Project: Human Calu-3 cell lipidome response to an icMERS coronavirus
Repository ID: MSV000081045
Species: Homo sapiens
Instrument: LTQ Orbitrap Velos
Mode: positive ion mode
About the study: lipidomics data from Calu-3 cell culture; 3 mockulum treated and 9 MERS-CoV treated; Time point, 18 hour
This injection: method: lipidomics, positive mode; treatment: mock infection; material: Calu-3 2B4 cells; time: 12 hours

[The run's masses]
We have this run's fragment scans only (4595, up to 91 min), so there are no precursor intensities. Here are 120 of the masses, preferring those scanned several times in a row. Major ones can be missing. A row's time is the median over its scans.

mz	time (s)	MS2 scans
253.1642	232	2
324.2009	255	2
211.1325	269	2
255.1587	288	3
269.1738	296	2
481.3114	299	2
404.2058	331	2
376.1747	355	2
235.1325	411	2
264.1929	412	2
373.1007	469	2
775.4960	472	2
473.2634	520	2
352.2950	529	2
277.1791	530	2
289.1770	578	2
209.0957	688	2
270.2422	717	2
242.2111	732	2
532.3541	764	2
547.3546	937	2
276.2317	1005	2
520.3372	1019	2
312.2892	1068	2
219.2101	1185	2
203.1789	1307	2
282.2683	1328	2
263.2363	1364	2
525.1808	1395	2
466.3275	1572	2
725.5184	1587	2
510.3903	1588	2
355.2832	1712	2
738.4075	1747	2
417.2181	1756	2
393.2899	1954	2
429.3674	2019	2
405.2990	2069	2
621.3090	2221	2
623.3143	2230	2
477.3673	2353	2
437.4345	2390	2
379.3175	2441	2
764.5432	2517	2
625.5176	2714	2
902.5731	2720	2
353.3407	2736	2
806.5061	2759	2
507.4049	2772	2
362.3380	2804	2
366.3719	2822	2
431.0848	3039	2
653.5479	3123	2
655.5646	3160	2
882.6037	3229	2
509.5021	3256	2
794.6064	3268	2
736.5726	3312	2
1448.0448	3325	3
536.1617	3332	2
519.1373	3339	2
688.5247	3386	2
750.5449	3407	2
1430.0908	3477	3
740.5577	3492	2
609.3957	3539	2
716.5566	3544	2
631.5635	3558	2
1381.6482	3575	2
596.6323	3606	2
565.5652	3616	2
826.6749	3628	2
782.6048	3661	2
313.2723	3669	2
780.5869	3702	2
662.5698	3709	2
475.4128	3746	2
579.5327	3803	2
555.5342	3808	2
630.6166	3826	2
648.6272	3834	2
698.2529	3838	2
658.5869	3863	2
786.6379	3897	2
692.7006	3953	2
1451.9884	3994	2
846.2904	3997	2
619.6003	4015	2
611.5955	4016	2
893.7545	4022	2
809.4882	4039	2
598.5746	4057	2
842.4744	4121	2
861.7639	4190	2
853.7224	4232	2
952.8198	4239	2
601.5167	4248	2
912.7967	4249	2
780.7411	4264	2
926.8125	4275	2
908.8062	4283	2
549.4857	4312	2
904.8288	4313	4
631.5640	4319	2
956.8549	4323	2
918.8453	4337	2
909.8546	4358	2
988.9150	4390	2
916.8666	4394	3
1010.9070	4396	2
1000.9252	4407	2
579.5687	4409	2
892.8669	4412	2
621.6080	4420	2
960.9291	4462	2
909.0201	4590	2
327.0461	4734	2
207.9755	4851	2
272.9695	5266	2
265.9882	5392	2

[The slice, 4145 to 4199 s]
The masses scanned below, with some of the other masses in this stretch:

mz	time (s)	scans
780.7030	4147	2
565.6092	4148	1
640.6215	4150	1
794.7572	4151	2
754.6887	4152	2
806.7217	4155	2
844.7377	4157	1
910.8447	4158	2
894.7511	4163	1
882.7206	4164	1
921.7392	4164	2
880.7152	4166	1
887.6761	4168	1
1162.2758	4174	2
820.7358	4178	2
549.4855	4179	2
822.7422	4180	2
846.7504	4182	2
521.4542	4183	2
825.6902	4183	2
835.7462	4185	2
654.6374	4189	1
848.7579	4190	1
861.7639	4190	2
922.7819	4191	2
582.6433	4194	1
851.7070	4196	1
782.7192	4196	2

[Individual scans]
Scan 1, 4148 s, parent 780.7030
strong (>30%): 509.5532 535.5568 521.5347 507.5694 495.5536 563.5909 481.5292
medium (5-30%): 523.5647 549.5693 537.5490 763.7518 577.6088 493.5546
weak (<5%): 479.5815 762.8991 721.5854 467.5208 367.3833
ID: Tentative composition C48H94NO6+. A better scan would help confirm this.

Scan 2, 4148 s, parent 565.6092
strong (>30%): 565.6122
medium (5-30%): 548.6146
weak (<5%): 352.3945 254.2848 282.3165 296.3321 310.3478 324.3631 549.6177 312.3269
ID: Composition C38H78NO+; not identified further. What was isolated is the M+1 isotope of that ion.

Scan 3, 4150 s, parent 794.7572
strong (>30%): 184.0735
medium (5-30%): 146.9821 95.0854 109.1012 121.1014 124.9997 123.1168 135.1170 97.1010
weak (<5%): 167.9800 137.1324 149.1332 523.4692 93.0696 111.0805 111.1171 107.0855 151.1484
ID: Low-mass fragments fit 135.1170 C10H15+, 123.1168 C9H15+, 121.1014 C9H13+, 109.1012 C8H13+, 97.1010 C7H13+, 95.0854 C7H11+. No confident formula. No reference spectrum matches.

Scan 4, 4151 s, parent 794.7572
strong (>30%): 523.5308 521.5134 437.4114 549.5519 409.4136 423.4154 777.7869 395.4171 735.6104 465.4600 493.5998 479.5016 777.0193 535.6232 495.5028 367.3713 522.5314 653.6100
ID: Tentative composition C50H100NO5+.

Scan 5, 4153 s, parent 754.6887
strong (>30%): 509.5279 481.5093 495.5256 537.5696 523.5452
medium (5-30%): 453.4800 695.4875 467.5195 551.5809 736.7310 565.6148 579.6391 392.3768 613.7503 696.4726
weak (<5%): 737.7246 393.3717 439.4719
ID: Tentative composition C46H92NO6+.

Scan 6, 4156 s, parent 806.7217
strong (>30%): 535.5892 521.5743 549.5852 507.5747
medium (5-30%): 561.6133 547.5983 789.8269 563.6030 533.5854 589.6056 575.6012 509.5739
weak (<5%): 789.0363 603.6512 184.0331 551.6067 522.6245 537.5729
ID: Composition C50H96NO6+; not identified further. A better scan would help confirm this.

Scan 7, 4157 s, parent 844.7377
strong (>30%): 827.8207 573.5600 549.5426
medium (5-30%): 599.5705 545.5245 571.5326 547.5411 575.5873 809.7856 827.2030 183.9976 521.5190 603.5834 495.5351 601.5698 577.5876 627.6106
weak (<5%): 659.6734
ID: Tentative composition C53H98NO6+.

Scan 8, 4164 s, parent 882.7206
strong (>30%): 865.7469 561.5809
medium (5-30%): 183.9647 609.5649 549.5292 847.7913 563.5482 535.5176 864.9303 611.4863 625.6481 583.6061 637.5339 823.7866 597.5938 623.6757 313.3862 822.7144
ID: Tentative composition C52H99NO7P+. What was isolated is the M+2 isotope of that ion.

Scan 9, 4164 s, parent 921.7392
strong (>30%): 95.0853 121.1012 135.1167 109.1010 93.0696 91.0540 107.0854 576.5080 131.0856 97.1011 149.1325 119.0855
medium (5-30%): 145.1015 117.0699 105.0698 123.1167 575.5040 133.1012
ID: Tentative composition C54H102N2O7P+. Another ion of the same compound would help confirm this.
Assigned peaks: 575.5040 C37H67O4+; 149.1325 C11H17+; 145.1015 C11H13+; 135.1167 C10H15+; 133.1012 C10H13+; 131.0856 C10H11+; 123.1167 C9H15+; 121.1012 C9H13+; 119.0855 C9H11+; 117.0699 C9H9+; 109.1010 C8H13+; 107.0854 C8H11+; 105.0698 C8H9+; 97.1011 C7H13+; 95.0853 C7H11+; 93.0696 C7H9+; 91.0540 C7H7+

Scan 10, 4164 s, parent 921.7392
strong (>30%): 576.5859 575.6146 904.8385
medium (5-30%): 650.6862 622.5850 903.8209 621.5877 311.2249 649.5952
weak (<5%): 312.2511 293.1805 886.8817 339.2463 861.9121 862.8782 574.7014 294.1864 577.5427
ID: Tentative composition C54H102N2O7P+. Another ion of the same compound would help confirm this.
Assigned peaks: 649.5952 C45H77O2+; 575.6146 C40H79O+

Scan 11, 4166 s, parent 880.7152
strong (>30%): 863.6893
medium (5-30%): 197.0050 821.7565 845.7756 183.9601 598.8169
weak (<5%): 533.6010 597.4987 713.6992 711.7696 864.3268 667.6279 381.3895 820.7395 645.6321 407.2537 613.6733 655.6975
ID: Tentative composition C52H99NO7P+. A better scan would help confirm this.
Assigned peaks: 863.6893 C52H96O7P+; 597.4987 C36H70O4P+; 533.6010 C38H77+

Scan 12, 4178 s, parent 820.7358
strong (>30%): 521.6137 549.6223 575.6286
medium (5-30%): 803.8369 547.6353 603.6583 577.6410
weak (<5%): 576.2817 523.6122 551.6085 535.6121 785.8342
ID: Tentative composition C51H98NO6+. A better scan would help confirm this.

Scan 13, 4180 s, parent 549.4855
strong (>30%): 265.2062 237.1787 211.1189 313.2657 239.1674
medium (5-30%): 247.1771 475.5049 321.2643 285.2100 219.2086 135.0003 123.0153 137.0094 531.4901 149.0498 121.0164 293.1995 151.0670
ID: Tentative composition C35H65O4+. A better scan would help confirm this.

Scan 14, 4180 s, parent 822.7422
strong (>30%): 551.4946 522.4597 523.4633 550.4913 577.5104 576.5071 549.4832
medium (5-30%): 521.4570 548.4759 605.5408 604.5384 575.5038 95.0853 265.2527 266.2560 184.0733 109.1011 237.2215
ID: Tentative composition C51H98NO6+. What was isolated is the M+2 isotope of that ion.

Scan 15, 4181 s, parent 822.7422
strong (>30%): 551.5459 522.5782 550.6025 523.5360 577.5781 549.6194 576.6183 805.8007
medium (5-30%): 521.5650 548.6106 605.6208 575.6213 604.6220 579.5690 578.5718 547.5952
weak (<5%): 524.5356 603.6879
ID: Tentative composition C51H98NO6+. What was isolated is the M+2 isotope of that ion.

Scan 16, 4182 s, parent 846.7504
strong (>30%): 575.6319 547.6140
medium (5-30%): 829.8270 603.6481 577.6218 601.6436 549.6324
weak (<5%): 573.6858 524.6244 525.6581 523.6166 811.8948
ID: Tentative composition C53H100NO6+. A better scan would help confirm this.

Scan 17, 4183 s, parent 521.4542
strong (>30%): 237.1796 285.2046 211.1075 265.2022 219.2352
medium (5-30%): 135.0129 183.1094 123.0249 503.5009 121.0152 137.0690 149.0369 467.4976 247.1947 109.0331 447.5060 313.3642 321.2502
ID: Composition C33H61O4+; not identified further. A better scan would help confirm this.

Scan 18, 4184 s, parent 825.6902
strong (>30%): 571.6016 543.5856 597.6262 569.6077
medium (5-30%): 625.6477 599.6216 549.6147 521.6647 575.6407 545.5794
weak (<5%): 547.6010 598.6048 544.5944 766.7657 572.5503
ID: Composition C51H94NaO6+; not identified further. A better scan would help confirm this.

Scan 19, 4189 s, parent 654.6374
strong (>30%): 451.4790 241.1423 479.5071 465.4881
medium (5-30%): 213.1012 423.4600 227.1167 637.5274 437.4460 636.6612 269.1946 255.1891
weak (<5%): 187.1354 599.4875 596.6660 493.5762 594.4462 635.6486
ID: Tentative composition C41H84NO4+. A better scan would help confirm this.

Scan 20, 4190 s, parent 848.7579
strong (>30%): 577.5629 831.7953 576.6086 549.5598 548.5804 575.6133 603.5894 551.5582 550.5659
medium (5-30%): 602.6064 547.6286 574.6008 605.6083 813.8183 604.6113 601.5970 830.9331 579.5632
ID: Tentative composition C53H100NO6+. What was isolated is the M+2 isotope of that ion.

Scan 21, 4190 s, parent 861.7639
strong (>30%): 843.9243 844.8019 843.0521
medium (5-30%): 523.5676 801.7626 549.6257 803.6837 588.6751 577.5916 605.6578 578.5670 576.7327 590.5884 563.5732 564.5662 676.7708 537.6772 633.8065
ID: Tentative composition C53H101N2O6+. Another ion of the same compound would help confirm this.

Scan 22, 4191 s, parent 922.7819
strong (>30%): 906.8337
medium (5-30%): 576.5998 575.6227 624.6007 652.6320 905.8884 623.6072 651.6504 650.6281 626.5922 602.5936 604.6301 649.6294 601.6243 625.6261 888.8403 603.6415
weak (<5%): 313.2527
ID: Tentative composition C59H104NO6+.

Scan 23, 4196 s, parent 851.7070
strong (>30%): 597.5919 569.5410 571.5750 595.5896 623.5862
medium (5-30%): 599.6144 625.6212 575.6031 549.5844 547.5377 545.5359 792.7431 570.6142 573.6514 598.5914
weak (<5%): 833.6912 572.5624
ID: Tentative composition C53H96NaO6+. A better scan would help confirm this.

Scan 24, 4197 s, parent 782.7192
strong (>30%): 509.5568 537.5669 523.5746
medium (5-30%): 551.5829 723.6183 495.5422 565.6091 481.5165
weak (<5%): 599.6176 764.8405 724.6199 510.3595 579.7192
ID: Tentative composition C48H96NO6+. A better scan would help confirm this.

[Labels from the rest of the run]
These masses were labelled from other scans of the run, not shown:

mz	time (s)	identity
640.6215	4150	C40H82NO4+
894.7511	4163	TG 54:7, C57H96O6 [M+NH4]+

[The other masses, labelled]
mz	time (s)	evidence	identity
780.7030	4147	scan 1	tentatively C48H94NO6+
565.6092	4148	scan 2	perhaps an isotope peak of C38H78NO+
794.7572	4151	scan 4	tentatively C50H100NO5+
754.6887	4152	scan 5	tentatively C46H92NO6+
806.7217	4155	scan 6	probably C50H96NO6+
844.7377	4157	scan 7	tentatively C53H98NO6+
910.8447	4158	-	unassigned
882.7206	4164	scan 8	perhaps an isotope peak of C52H99NO7P+
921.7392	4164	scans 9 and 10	tentatively C54H102N2O7P+
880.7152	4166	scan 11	tentatively C52H99NO7P+
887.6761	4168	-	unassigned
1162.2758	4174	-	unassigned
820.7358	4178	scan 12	tentatively C51H98NO6+
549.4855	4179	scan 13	tentatively C35H65O4+
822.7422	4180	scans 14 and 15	perhaps an isotope peak of C51H98NO6+
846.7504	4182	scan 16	tentatively C53H100NO6+
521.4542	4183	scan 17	probably C33H61O4+
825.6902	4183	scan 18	probably C51H94NaO6+
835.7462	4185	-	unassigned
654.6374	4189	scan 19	tentatively C41H84NO4+
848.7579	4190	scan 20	perhaps an isotope peak of C53H100NO6+
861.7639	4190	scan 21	tentatively C53H101N2O6+
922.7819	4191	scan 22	tentatively C59H104NO6+
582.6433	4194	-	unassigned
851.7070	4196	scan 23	tentatively C53H96NaO6+
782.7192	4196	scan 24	tentatively C48H96NO6+